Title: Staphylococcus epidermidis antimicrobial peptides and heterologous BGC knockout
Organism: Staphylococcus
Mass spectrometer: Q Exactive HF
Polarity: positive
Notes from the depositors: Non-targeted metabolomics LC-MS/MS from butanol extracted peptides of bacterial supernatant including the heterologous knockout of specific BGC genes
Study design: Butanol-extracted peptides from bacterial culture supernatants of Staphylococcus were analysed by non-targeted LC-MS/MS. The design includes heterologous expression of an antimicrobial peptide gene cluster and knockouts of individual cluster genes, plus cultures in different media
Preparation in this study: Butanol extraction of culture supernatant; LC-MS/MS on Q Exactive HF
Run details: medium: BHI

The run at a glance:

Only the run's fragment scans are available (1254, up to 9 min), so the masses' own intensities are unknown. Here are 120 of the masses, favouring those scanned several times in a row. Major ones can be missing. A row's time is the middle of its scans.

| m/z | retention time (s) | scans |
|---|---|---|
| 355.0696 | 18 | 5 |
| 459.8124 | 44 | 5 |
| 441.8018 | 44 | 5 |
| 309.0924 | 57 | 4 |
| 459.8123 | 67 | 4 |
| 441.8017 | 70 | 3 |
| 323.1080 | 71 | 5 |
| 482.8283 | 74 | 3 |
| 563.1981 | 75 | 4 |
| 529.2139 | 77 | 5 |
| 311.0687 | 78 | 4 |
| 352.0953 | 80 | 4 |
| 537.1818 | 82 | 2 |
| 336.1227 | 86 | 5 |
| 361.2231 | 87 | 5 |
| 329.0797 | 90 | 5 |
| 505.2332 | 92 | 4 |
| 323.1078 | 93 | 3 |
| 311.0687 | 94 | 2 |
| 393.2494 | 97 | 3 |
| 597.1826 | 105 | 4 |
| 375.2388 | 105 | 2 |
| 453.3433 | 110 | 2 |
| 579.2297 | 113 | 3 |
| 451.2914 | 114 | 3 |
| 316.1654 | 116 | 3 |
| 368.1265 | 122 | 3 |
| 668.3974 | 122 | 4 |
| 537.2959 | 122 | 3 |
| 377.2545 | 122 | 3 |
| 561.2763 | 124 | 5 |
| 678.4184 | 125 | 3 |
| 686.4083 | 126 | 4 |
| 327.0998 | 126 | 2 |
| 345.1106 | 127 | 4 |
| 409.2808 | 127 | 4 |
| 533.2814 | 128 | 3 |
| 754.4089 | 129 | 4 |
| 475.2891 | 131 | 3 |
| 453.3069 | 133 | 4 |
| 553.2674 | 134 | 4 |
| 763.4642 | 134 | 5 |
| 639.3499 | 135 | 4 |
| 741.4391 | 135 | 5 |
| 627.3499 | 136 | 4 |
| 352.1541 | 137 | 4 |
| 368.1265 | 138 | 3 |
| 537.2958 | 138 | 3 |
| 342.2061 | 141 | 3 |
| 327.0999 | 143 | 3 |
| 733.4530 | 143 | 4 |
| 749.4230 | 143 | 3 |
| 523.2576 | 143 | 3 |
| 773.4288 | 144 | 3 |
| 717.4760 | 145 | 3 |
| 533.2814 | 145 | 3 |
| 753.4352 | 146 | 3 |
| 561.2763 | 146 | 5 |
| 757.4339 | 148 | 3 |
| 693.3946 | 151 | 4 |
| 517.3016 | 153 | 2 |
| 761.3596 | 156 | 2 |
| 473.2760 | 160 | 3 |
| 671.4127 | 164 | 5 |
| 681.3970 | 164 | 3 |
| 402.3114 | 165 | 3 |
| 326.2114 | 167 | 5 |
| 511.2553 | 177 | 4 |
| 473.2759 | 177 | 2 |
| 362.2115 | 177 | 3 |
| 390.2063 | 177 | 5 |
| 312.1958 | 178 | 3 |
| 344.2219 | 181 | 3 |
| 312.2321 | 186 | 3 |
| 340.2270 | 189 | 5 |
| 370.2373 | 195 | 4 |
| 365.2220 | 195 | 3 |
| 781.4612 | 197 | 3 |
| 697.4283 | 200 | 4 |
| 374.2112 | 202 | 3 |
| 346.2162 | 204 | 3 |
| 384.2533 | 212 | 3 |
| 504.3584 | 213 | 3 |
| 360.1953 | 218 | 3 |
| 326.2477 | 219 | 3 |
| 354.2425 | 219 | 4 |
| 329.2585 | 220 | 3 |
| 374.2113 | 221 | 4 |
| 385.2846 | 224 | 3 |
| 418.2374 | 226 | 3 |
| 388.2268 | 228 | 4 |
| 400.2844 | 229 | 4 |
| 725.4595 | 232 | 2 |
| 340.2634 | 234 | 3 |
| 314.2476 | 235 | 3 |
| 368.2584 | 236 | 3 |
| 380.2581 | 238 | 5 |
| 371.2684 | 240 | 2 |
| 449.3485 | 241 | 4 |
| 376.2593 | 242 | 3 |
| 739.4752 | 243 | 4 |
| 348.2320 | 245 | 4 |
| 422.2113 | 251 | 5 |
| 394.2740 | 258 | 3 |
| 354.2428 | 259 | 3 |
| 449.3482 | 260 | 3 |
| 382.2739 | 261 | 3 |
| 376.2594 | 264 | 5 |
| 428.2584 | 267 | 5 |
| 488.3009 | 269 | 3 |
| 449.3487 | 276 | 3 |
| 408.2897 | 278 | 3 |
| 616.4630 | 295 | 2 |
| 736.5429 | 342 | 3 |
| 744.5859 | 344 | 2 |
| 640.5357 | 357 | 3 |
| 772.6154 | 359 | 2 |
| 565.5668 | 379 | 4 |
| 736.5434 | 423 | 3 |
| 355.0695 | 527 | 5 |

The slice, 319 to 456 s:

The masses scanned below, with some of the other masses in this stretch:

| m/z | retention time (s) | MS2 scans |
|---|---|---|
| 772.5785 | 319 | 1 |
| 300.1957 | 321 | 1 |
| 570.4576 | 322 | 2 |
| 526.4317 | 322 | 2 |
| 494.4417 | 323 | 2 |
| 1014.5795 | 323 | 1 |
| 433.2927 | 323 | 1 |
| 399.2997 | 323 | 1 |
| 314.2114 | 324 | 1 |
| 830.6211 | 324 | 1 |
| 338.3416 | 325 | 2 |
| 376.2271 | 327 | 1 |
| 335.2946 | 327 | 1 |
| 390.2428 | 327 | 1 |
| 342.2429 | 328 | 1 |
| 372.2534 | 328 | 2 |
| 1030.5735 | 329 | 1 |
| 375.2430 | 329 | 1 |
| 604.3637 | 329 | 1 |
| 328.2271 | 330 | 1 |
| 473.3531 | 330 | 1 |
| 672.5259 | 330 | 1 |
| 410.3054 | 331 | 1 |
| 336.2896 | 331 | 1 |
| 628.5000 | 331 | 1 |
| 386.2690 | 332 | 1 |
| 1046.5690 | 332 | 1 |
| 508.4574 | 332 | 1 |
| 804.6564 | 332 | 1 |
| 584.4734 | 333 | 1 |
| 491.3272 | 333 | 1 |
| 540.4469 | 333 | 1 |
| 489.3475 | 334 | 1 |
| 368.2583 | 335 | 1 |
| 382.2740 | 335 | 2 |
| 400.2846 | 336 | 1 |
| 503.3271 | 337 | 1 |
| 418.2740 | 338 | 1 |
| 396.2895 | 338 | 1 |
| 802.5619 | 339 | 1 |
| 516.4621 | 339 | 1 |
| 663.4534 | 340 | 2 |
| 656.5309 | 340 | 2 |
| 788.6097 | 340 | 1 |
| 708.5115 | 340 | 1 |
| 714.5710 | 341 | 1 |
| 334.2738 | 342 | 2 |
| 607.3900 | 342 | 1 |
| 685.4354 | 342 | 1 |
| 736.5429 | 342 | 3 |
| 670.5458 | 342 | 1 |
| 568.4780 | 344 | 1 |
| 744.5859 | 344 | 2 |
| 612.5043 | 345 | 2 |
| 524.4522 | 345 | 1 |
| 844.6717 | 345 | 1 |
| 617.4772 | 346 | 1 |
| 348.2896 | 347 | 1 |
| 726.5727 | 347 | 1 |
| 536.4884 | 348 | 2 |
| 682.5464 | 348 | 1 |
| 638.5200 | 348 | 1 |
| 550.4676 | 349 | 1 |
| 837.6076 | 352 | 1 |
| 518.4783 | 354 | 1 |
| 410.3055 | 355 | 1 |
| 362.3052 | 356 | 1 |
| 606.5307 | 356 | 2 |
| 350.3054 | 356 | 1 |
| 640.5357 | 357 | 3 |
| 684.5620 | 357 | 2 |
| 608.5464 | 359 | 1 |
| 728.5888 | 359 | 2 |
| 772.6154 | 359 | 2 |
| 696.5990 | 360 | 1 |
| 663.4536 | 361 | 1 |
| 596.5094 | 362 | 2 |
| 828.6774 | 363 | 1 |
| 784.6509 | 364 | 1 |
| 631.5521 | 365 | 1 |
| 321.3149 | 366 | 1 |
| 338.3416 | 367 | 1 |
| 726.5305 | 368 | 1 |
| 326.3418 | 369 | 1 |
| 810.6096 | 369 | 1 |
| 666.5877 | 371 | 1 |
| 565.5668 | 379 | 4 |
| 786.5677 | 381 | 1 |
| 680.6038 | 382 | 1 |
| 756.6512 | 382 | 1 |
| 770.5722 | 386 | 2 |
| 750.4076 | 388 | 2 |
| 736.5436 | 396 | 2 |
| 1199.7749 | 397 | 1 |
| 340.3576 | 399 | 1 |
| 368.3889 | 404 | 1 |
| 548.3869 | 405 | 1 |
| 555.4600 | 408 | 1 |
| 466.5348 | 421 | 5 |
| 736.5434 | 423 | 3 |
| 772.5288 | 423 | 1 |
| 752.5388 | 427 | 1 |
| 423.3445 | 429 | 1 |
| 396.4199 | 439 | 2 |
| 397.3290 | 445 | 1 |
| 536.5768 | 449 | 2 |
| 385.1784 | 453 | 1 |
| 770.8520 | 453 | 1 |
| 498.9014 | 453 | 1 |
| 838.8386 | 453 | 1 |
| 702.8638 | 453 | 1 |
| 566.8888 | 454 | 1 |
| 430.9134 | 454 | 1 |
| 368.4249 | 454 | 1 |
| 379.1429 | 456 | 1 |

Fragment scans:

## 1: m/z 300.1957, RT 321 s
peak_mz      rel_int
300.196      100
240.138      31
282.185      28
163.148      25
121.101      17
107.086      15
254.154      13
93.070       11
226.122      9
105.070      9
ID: Likely formula C19H25NO2 ([M+H]+, ion C19H26NO2+). (p = 0.86).
Peak formulas, by exact mass: 93.070: C7H9+ | 105.070: C8H9+ loss of C11H17NO2 | 107.086: C8H11+ loss of C11H15NO2 | 121.101: C9H13+ loss of C10H13NO2 | 163.148: C12H19+ loss of C7H7NO2 | 226.122: C15H16NO+ loss of C4H10O | 240.138: C16H18NO+ loss of C3H8O | 254.154: C17H20NO+ loss of C2H6O | 282.185: C19H24NO+ loss of H2O | 300.196: C19H26NO2+ precursor

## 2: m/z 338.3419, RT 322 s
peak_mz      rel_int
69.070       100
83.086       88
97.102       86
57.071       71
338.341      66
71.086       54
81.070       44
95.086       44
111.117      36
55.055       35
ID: Lipid FA 22:1 amide (C22H43NO, [M+H]+), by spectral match. Double-bond position and branching are not determined. Class: fatty acid amide.
Peak formulas, by exact mass: 55.055: C4H7+ | 57.071: C4H9+ | 69.070: C5H9+ | 71.086: C5H11+ | 81.070: C6H9+ | 83.086: C6H11+ | 95.086: C7H11+ | 97.102: C7H13+ | 111.117: C8H15+ | 338.341: C22H44NO+ precursor

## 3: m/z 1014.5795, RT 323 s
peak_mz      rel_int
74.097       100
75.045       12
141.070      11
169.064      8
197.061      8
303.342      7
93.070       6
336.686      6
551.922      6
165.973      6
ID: Low-mass fragments fit 141.070 C11H9+, 93.070 C7H9+, 75.045 C3H7O2+, 74.097 C4H12N+. Formula: undetermined. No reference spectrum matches.

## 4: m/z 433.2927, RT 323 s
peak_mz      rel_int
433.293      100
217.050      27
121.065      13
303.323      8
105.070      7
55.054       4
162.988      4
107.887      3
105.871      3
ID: Low-mass fragments fit 121.065 C8H9O+, 105.070 C8H9+, 55.054 C4H7+. Candidate ion formulas, none certain: C24H42NaO5+ 0.48. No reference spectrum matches.

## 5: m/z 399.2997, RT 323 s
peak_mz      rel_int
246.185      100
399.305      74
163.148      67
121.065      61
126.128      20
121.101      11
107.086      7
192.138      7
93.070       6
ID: Low-mass fragments fit 163.148 C12H19+, 126.128 C8H16N+, 121.101 C9H13+, 121.065 C8H9O+, 107.086 C8H11+, 93.070 C7H9+. Candidate ion formulas, none certain: C25H39N2O2+ 0.47. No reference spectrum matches.

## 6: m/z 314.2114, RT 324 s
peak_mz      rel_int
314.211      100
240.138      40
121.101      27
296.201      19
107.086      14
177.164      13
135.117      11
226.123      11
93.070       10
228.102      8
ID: Ion formula C20H28NO2+; adduct and structure open. (p = 0.98).
Peak formulas, by exact mass: 93.070: C7H9+ | 107.086: C8H11+ | 121.101: C9H13+ loss of C11H15NO2 | 135.117: C10H15+ loss of C10H13NO2 | 177.164: C13H21+ loss of C7H7NO2 | 226.123: C15H16NO+ loss of C5H12O | 228.102: C14H14NO2+ loss of C6H14 | 240.138: C16H18NO+ loss of C4H10O | 296.201: C20H26NO+ loss of H2O | 314.211: C20H28NO2+ precursor

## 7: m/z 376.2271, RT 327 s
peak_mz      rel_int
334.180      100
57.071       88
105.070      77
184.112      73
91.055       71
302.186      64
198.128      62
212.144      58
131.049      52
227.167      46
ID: Precursor loses C3H6 to 334.180. Low-mass fragments fit 105.070 C8H9+, 91.055 C7H7+. Formula: undetermined. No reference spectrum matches.

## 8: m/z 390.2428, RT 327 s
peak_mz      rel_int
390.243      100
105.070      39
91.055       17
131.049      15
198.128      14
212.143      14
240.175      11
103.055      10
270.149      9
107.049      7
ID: Likely formula C26H31NO2 ([M+H]+, ion C26H32NO2+). (p = 0.75).
Peak formulas, by exact mass: 91.055: C7H7+ | 103.055: C8H7+ | 105.070: C8H9+ | 107.049: C7H7O+ | 131.049: C9H7O+ | 198.128: C14H16N+ loss of C12H16O2 | 212.143: C15H18N+ loss of C11H14O2 | 240.175: C17H22N+ loss of C9H10O2 | 270.149: C17H20NO2+ loss of C9H12 | 390.243: C26H32NO2+ precursor

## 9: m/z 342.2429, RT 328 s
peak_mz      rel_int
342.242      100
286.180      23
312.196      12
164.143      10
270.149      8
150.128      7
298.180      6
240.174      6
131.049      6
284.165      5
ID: Likely formula C22H31NO2 ([M+H]+, ion C22H32NO2+). (p = 0.96). Likely class: Carboxylic acids and derivatives.
Peak formulas, by exact mass: 131.049: C9H7O+ | 150.128: C10H16N+ loss of C12H16O2 | 164.143: C11H18N+ loss of C11H14O2 | 270.149: C17H20NO2+ loss of C5H12 | 284.165: C18H22NO2+ loss of C4H10 | 342.242: C22H32NO2+ precursor

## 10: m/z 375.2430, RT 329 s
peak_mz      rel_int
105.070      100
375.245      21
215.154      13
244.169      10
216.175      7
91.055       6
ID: Likely formula C25H30N2O ([M+H]+, ion C25H31N2O+). (p = 0.79).
Peak formulas, by exact mass: 91.055: C7H7+ | 105.070: C8H9+ | 216.175: C15H22N+ loss of C10H9NO | 244.169: C16H22NO+ loss of C9H9N | 375.245: C25H31N2O+ precursor

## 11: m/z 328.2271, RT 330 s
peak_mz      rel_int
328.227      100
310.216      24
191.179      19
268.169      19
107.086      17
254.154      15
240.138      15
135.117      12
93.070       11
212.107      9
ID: Ion formula C21H30NO2+; adduct and structure open. (p = 0.99).
Peak formulas, by exact mass: 93.070: C7H9+ | 107.086: C8H11+ | 135.117: C10H15+ loss of C11H15NO2 | 191.179: C14H23+ loss of C7H7NO2 | 212.107: C14H14NO+ loss of C7H16O | 240.138: C16H18NO+ loss of C5H12O | 254.154: C17H20NO+ loss of C4H10O | 268.169: C18H22NO+ loss of C3H8O | 328.227: C21H30NO2+ precursor

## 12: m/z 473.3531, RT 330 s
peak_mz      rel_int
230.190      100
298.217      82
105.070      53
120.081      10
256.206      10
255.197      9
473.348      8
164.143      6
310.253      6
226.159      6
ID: Low-mass fragments fit 120.081 C8H10N+, 105.070 C8H9+. Candidate ion formulas, none certain: C32H45N2O+ 0.42. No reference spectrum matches.

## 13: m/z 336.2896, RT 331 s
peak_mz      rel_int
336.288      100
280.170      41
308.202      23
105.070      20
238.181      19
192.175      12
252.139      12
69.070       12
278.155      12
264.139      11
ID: Low-mass fragments fit 105.070 C8H9+, 69.070 C5H9+. Formula: undetermined. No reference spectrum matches.

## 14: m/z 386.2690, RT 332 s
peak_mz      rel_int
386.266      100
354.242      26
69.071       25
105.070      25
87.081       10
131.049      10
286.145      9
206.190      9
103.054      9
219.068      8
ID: Low-mass fragments fit 131.049 C9H7O+, 105.070 C8H9+, 103.054 C8H7+, 87.081 C5H11O+, 69.071 C5H9+. Formula: undetermined. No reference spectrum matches.

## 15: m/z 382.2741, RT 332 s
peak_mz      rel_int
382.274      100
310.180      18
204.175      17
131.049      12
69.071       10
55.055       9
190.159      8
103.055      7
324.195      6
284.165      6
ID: Ion formula C25H36NO2+; adduct and structure open. (p = 0.98).
Peak formulas, by exact mass: 55.055: C4H7+ | 69.071: C5H9+ | 103.055: C8H7+ | 131.049: C9H7O+ | 190.159: C13H20N+ loss of C12H16O2 | 204.175: C14H22N+ loss of C11H14O2 | 284.165: C18H22NO2+ loss of C7H14 | 310.180: C20H24NO2+ loss of C5H12 | 382.274: C25H36NO2+ precursor

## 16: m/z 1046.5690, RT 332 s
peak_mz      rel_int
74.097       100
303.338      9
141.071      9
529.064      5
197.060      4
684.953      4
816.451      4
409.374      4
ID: Low-mass fragments fit 141.071 C11H9+, 74.097 C4H12N+. Formula: undetermined. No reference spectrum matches.

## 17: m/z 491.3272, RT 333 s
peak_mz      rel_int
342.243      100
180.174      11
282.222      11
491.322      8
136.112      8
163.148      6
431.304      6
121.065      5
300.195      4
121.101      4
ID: Low-mass fragments fit 163.148 C12H19+, 121.065 C8H9O+. Formula: undetermined. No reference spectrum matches.

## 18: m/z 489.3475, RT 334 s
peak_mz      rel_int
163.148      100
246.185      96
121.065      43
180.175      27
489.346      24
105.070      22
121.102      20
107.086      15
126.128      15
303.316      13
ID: Ion formula probably C32H45N2O2+. (p = 0.68).
Peak formulas, by exact mass: 105.070: C8H9+ | 107.086: C8H11+ | 121.065: C8H9O+ | 121.102: C9H13+ | 126.128: C8H16N+ | 163.148: C12H19+ | 180.175: C12H22N+ | 246.185: C16H24NO+ | 489.346: C32H45N2O2+ precursor

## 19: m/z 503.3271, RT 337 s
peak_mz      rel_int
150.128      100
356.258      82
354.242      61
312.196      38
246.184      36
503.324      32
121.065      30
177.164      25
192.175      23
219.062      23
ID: Low-mass fragments fit 150.128 C10H16N+, 121.065 C8H9O+. Formula: undetermined. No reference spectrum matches.

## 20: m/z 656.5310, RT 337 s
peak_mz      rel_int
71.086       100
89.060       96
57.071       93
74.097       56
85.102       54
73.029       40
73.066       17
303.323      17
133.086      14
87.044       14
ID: Ion formula C34H74NO10+; adduct and structure open. (p = 1.00). Likely class: Organooxygen compounds.
Peak formulas, by exact mass: 57.071: C4H9+ | 71.086: C5H11+ | 73.029: C3H5O2+ | 73.066: C4H9O+ | 85.102: C6H13+ | 87.044: C4H7O2+

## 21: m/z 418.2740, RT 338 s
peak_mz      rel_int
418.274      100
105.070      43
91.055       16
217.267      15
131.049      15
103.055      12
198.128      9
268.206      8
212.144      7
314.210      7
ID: Likely formula C28H35NO2 ([M+H]+, ion C28H36NO2+). (p = 0.77).
Peak formulas, by exact mass: 91.055: C7H7+ | 103.055: C8H7+ | 105.070: C8H9+ | 131.049: C9H7O+ | 198.128: C14H16N+ | 212.144: C15H18N+ | 268.206: C19H26N+ loss of C9H10O2 | 418.274: C28H36NO2+ precursor

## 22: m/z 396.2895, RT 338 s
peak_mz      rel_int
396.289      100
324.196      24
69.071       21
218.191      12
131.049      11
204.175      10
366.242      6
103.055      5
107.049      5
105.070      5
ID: Ion formula probably C26H38NO2+. (p = 0.72).
Peak formulas, by exact mass: 69.071: C5H9+ | 103.055: C8H7+ | 105.070: C8H9+ | 107.049: C7H7O+ | 131.049: C9H7O+ | 204.175: C14H22N+ loss of C12H16O2 | 218.191: C15H24N+ loss of C11H14O2 | 324.196: C21H26NO2+ loss of C5H12 | 396.289: C26H38NO2+ precursor

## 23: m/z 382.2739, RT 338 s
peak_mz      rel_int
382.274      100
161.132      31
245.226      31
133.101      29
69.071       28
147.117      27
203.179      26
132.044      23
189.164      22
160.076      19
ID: Ion formula probably C25H36NO2+. (p = 0.82).
Peak formulas, by exact mass: 69.071: C5H9+ | 132.044: C8H6NO+ | 133.101: C10H13+ | 147.117: C11H15+ | 160.076: C10H10NO+ | 161.132: C12H17+ | 189.164: C14H21+ loss of C11H15NO2 | 203.179: C15H23+ loss of C10H13NO2 | 245.226: C18H29+ loss of C7H7NO2 | 382.274: C25H36NO2+ precursor

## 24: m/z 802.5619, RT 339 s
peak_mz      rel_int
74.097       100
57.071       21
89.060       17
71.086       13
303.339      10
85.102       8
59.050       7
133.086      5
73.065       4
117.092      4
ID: Low-mass fragments fit 133.086 C6H13O3+, 89.060 C4H9O2+, 85.102 C6H13+, 74.097 C4H12N+, 71.086 C5H11+. Formula: undetermined. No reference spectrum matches.

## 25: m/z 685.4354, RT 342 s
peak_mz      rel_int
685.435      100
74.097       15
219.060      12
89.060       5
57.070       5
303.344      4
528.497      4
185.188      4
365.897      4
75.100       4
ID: Ion formula C42H63NaO4P+; adduct and structure open. Another ion of the same compound would help confirm this.

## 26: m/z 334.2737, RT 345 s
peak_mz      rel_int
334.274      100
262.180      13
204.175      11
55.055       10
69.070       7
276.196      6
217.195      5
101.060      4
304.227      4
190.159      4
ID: Ion formula C21H36NO2+; adduct and structure open. (p = 0.98).
Peak formulas, by exact mass: 55.055: C4H7+ | 69.070: C5H9+ | 101.060: C5H9O2+ | 190.159: C13H20N+ loss of C8H16O2 | 204.175: C14H22N+ loss of C7H14O2 | 217.195: C16H25+ loss of C5H11NO2 | 262.180: C16H24NO2+ loss of C5H12 | 276.196: C17H26NO2+ loss of C4H10 | 334.274: C21H36NO2+ precursor

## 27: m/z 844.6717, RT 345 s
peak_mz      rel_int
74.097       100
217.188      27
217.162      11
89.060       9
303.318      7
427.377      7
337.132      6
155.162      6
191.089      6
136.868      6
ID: Low-mass fragments fit 89.060 C4H9O2+, 74.097 C4H12N+. Formula: undetermined. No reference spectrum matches.

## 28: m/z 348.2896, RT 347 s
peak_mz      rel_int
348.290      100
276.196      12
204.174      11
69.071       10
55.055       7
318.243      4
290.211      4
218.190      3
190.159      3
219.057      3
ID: Ion formula C22H38NO2+; adduct and structure open. (p = 0.99). Likely class: Carboxylic acids and derivatives.
Peak formulas, by exact mass: 55.055: C4H7+ | 69.071: C5H9+ | 190.159: C13H20N+ loss of C9H18O2 | 204.174: C14H22N+ loss of C8H16O2 | 276.196: C17H26NO2+ loss of C5H12 | 290.211: C18H28NO2+ loss of C4H10 | 318.243: C20H32NO2+ loss of C2H6 | 348.290: C22H38NO2+ precursor

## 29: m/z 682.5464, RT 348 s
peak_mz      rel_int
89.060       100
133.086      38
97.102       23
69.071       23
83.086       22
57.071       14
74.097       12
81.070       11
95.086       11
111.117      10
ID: Likely formula C36H72O10 ([M+NH4]+, ion C36H76NO10+). (p = 0.91). Likely class: Organooxygen compounds.
Chance of each structure for C36H72O10 [M+NH4]+: CCCCCCCCC=CCCCCCCCCOCCOCCOCCOCCOCCOCCOCCOCCOCCO 0.49 | something else 0.51
Peak formulas, by exact mass: 57.071: C4H9+ | 69.071: C5H9+ | 81.070: C6H9+ | 83.086: C6H11+ | 95.086: C7H11+ | 97.102: C7H13+ | 111.117: C8H15+

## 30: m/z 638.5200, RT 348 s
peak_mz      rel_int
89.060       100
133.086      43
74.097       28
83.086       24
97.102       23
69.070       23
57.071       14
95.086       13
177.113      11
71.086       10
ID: Ion formula C34H72NO9+; adduct and structure open. (p = 0.98). Likely class: Organooxygen compounds.
Peak formulas, by exact mass: 57.071: C4H9+ | 69.070: C5H9+ | 71.086: C5H11+ | 83.086: C6H11+ | 95.086: C7H11+ | 97.102: C7H13+

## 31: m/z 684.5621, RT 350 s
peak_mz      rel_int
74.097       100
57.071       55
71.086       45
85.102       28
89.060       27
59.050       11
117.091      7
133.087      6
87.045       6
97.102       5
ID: Ion formula C36H78NO10+; adduct and structure open. (p = 0.98). Likely class: Organooxygen compounds.
Peak formulas, by exact mass: 57.071: C4H9+ | 59.050: C3H7O+ | 71.086: C5H11+ | 85.102: C6H13+ | 87.045: C4H7O2+ | 97.102: C7H13+ | 117.091: C6H13O2+

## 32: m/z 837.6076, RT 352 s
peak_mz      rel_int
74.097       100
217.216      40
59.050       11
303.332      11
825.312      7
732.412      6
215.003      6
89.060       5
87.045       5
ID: Low-mass fragments fit 89.060 C4H9O2+, 87.045 C4H7O2+, 74.097 C4H12N+. Formula: undetermined. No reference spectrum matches.

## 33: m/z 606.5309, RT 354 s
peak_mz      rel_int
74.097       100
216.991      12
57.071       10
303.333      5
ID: Low-mass fragments fit 74.097 C4H12N+. Candidate ion formulas, none certain: C34H72NO7+ 0.44. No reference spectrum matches.

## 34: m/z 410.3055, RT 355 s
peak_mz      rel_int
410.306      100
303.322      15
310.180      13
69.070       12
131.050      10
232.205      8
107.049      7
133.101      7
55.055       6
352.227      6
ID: Ion formula C27H40NO2+; adduct and structure open. This scan alone may not settle the call. (p = 0.95).
Peak formulas, by exact mass: 55.055: C4H7+ | 69.070: C5H9+ | 107.049: C7H7O+ | 131.050: C9H7O+ | 133.101: C10H13+ | 310.180: C20H24NO2+ loss of C7H16 | 352.227: C23H30NO2+ loss of C4H10 | 410.306: C27H40NO2+ precursor

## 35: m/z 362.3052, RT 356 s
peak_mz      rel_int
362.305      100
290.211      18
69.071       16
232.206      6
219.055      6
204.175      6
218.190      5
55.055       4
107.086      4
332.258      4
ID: Ion formula C23H40NO2+; adduct and structure open. (p = 0.99).
Peak formulas, by exact mass: 55.055: C4H7+ | 69.071: C5H9+ | 107.086: C8H11+ | 204.175: C14H22N+ loss of C9H18O2 | 218.190: C15H24N+ loss of C8H16O2 | 362.305: C23H40NO2+ precursor

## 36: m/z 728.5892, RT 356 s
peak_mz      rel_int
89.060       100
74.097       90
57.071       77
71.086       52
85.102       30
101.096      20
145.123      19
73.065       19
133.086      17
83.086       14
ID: Ion formula C38H82NO11+; adduct and structure open. (p = 0.97). Likely class: Organooxygen compounds.
Peak formulas, by exact mass: 57.071: C4H9+ | 71.086: C5H11+ | 73.065: C4H9O+ | 83.086: C6H11+ | 85.102: C6H13+ | 101.096: C6H13O+ | 145.123: C8H17O2+

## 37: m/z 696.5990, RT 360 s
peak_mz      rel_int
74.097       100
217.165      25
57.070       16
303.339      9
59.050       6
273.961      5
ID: Low-mass fragments fit 74.097 C4H12N+, 59.050 C3H7O+, 57.070 C4H9+. Formula: undetermined. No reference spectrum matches.

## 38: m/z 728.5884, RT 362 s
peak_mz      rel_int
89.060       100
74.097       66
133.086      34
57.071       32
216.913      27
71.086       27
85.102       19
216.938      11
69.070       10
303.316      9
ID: Ion formula C38H82NO11+; adduct and structure open. (p = 0.94). Likely class: Organooxygen compounds.
Peak formulas, by exact mass: 57.071: C4H9+ | 69.070: C5H9+ | 71.086: C5H11+ | 85.102: C6H13+

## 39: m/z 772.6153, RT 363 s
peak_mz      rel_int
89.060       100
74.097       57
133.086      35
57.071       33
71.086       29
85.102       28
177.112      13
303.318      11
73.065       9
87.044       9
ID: Ion formula C40H86NO12+; adduct and structure open. (p = 0.95). Likely class: Organooxygen compounds.
Peak formulas, by exact mass: 57.071: C4H9+ | 71.086: C5H11+ | 73.065: C4H9O+ | 85.102: C6H13+ | 87.044: C4H7O2+ | 89.060: C4H9O2+ | 133.086: C6H13O3+ | 177.112: C8H17O4+

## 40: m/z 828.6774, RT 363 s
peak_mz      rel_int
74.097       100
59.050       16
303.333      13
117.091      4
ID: Low-mass fragments fit 74.097 C4H12N+, 59.050 C3H7O+. Formula: undetermined. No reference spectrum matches.

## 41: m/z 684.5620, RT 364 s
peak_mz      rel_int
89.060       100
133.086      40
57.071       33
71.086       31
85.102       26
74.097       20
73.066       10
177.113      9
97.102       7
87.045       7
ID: Ion formula C36H78NO10+; adduct and structure open. (p = 0.99). Likely class: Organooxygen compounds.
Peak formulas, by exact mass: 57.071: C4H9+ | 71.086: C5H11+ | 73.066: C4H9O+ | 85.102: C6H13+ | 87.045: C4H7O2+ | 97.102: C7H13+

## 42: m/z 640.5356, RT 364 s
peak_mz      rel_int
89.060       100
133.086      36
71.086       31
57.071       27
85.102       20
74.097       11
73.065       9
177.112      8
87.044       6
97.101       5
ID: [M+NH4]+ of C34H70O9; a weak lead is CCCCCCCCCCCCCCCCCCOCCOCCOCCOCCOCCOCCOCCOCCO or something close to it. (p = 0.62). Likely class: Organooxygen compounds.
Peak formulas, by exact mass: 57.071: C4H9+ | 71.086: C5H11+ | 73.065: C4H9O+ | 85.102: C6H13+ | 87.044: C4H7O2+ | 97.101: C7H13+

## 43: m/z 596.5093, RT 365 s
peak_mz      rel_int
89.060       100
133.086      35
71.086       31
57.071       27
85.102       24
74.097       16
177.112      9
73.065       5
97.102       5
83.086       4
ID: Likely formula C32H66O8 ([M+NH4]+, ion C32H70NO8+). (p = 0.96). Likely class: Organooxygen compounds.
Chance of each structure for C32H66O8 [M+NH4]+: CCCCCCCCCCCCCCCCCCOCCOCCOCCOCCOCCOCCOCCO 0.51 | something else 0.49
Peak formulas, by exact mass: 57.071: C4H9+ | 71.086: C5H11+ | 73.065: C4H9O+ | 83.086: C6H11+ | 85.102: C6H13+ | 97.102: C7H13+

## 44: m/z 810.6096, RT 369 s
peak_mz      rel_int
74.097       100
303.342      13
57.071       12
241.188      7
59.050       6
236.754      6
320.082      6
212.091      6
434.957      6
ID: Low-mass fragments fit 74.097 C4H12N+, 57.071 C4H9+. Formula: undetermined. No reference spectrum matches.

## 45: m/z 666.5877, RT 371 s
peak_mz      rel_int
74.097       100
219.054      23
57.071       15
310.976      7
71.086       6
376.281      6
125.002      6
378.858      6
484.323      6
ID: Low-mass fragments fit 74.097 C4H12N+, 71.086 C5H11+. Formula: undetermined. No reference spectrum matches.

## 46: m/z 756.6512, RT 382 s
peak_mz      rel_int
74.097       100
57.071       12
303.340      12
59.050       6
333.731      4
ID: Low-mass fragments fit 74.097 C4H12N+. Candidate ion formulas, none certain: C48H86NO5+ 0.16. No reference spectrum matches.

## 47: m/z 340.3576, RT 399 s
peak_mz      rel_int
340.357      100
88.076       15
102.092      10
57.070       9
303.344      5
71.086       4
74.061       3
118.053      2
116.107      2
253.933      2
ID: [M+H]+ of C22H45NO; a weak lead is Docosanamide, CCCCCCCCCCCCCCCCCCCCCC(N)=O or something close to it. (p = 0.61). Likely class: Fatty Acyls.
Peak formulas, by exact mass: 57.070: C4H9+ | 71.086: C5H11+ | 74.061: C3H8NO+ | 88.076: C4H10NO+ | 102.092: C5H12NO+ | 116.107: C6H14NO+ | 340.357: C22H46NO+ precursor

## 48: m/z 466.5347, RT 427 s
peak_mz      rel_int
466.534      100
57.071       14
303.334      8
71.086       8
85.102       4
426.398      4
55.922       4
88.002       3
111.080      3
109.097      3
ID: Ion formula C32H68N+; adduct and structure open.

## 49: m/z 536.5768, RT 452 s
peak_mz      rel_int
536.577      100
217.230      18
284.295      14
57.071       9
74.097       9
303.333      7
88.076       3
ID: Ion formula probably C36H74NO+. This spectrum alone may not be enough to confirm it. (p = 0.60).
Chance of each structure for C36H73NO [M+H]+: N-octadecyloctadecanamide, CCCCCCCCCCCCCCCCCCNC(=O)CCCCCCCCCCCCCCCCC 0.24 | something else 0.76
Peak formulas, by exact mass: 57.071: C4H9+ | 74.097: C4H12N+ | 88.076: C4H10NO+ | 284.295: C18H38NO+ | 536.577: C36H74NO+ precursor

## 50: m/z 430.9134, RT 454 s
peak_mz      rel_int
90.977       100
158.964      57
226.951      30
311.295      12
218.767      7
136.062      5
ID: Reads as salt cluster ion. (p = 0.84)

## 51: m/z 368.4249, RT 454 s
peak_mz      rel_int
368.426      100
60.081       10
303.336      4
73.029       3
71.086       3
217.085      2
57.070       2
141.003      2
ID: Ion formula probably C25H54N+. (p = 0.77).
Chance of each structure for C25H54N [M]+: docosyl(trimethyl)azanium, CCCCCCCCCCCCCCCCCCCCCC[N+](C)(C)C 0.22 | methyltrioctylammonium, CCCCCCCC[N+](C)(CCCCCCCC)CCCCCCCC 0.08 | docosan-5-yl(trimethyl)azanium, CCCCCCCCCCCCCCCCCC(CCCC)[N+](C)(C)C 0.03 | something else 0.67
Peak formulas, by exact mass: 57.070: C4H9+ | 60.081: C3H10N+ | 71.086: C5H11+ | 368.426: C25H54N+ precursor

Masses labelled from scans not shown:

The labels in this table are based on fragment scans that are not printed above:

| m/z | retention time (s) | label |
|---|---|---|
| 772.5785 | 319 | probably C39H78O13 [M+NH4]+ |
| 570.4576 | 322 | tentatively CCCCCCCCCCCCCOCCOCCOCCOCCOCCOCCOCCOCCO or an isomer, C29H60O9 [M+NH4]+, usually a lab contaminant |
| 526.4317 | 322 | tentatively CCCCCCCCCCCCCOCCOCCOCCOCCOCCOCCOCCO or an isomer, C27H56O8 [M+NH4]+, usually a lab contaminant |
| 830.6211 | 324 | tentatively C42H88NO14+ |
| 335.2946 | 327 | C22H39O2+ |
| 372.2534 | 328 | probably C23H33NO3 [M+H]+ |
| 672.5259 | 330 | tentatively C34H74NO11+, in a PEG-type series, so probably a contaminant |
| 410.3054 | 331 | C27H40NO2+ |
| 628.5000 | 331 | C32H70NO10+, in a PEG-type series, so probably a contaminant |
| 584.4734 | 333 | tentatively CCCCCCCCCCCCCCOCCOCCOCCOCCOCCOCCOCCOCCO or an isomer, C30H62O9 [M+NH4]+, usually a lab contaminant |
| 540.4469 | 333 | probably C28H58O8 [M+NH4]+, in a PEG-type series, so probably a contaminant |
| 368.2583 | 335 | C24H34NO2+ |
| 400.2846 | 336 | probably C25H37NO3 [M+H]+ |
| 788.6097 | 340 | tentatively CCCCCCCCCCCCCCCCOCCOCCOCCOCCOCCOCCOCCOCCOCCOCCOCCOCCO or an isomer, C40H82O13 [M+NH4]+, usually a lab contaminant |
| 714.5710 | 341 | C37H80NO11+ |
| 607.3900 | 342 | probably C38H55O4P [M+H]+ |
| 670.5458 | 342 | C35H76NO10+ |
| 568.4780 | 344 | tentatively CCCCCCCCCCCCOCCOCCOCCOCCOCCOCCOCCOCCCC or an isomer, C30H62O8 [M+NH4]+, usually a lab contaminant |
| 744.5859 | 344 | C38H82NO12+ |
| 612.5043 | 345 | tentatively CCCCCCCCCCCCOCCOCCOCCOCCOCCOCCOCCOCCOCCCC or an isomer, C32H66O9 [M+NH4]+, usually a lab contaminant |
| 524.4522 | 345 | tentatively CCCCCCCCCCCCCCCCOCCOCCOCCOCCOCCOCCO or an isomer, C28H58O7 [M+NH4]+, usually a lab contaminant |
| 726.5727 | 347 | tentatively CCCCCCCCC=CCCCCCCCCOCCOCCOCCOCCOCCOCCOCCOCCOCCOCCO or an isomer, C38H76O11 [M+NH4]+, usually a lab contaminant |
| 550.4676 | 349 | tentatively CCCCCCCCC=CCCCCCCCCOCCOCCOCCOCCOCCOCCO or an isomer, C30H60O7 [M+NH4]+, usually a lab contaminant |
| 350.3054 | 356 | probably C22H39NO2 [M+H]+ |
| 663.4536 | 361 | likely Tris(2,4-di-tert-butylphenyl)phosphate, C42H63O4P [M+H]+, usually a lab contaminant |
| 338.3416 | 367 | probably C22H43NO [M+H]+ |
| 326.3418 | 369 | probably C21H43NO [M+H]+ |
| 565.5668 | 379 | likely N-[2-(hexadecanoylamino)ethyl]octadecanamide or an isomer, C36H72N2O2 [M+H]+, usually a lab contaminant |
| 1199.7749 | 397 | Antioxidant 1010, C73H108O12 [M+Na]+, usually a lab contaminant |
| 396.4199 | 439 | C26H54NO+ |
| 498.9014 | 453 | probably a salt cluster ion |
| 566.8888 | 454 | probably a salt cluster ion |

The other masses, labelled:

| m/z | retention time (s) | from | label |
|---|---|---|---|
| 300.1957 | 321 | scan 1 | probably C19H25NO2 [M+H]+ |
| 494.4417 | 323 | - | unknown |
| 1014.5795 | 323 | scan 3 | unknown |
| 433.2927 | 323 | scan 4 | unknown |
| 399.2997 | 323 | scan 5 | unknown |
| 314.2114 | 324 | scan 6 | C20H28NO2+ |
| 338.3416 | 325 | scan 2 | putatively FA 22:1 amide, C22H43NO [M+H]+, usually a lab contaminant |
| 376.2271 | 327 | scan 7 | unknown |
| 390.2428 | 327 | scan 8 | probably C26H31NO2 [M+H]+ |
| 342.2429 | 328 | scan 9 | probably C22H31NO2 [M+H]+ |
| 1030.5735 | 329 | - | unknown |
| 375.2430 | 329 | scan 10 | probably C25H30N2O [M+H]+ |
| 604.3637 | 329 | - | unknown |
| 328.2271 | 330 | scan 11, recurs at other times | C21H30NO2+ (perhaps background, or a peak's tail) |
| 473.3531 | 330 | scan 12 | unknown |
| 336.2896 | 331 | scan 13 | unknown |
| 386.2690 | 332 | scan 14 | unknown |
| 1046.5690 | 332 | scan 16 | unknown |
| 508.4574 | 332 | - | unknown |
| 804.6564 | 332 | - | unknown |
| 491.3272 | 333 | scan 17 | unknown |
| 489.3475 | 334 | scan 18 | tentatively C32H45N2O2+ |
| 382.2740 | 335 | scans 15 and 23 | C25H36NO2+ |
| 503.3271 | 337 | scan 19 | unknown |
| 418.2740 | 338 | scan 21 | probably C28H35NO2 [M+H]+ |
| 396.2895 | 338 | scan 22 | tentatively C26H38NO2+ |
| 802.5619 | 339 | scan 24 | unknown |
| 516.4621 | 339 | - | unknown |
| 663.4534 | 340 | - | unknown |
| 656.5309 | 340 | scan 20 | C34H74NO10+, in a PEG-type series, so probably a contaminant |
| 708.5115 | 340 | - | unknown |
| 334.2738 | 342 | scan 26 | C21H36NO2+ |
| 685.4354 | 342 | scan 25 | probably C42H63NaO4P+ |
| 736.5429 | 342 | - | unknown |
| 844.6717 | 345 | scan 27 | unknown |
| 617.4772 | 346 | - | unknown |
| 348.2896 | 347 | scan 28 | C22H38NO2+ |
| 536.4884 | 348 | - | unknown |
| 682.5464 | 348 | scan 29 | probably C36H72O10 [M+NH4]+ |
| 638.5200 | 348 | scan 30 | C34H72NO9+ |
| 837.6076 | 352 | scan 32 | unknown |
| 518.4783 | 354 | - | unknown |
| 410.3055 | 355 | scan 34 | probably C27H40NO2+ |
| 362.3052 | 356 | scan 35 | C23H40NO2+ |
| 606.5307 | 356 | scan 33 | unknown |
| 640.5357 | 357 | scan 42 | tentatively CCCCCCCCCCCCCCCCCCOCCOCCOCCOCCOCCOCCOCCOCCO or an isomer, C34H70O9 [M+NH4]+, usually a lab contaminant |
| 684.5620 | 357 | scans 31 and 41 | C36H78NO10+ |
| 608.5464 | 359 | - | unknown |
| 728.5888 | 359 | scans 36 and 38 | C38H82NO11+ |
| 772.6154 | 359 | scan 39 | C40H86NO12+ |
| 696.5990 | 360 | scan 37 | unknown |
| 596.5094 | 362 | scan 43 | probably C32H66O8 [M+NH4]+ |
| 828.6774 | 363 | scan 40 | unknown |
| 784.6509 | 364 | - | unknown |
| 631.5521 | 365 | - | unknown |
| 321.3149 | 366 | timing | probably [M+H-NH3]+ of the molecule that gives 338.3416 (C22H43NO) |
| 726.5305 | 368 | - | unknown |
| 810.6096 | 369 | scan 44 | unknown |
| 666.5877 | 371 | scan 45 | unknown |
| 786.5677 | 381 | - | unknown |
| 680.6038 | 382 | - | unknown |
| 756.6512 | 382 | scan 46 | unknown |
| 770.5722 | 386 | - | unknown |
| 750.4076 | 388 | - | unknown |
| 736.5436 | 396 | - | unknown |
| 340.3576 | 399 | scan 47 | tentatively Docosanamide or an isomer, C22H45NO [M+H]+, usually a lab contaminant |
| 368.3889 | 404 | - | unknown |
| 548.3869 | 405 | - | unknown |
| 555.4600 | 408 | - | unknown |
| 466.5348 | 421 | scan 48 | probably C32H68N+ |
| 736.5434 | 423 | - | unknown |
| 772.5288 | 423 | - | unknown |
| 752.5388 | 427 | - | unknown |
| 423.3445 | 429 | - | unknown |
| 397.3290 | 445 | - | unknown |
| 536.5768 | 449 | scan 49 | tentatively C36H74NO+ |
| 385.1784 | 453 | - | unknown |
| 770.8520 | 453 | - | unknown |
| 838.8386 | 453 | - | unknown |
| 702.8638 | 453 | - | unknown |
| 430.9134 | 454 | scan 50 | probably a salt cluster ion |
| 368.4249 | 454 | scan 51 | tentatively C25H54N+ |
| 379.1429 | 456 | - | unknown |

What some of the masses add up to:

- At 367 s, 2 masses probably come from one molecule, C22H43NO: 338.3416 [M+H]+ and 321.3149 [M+H-NH3]+.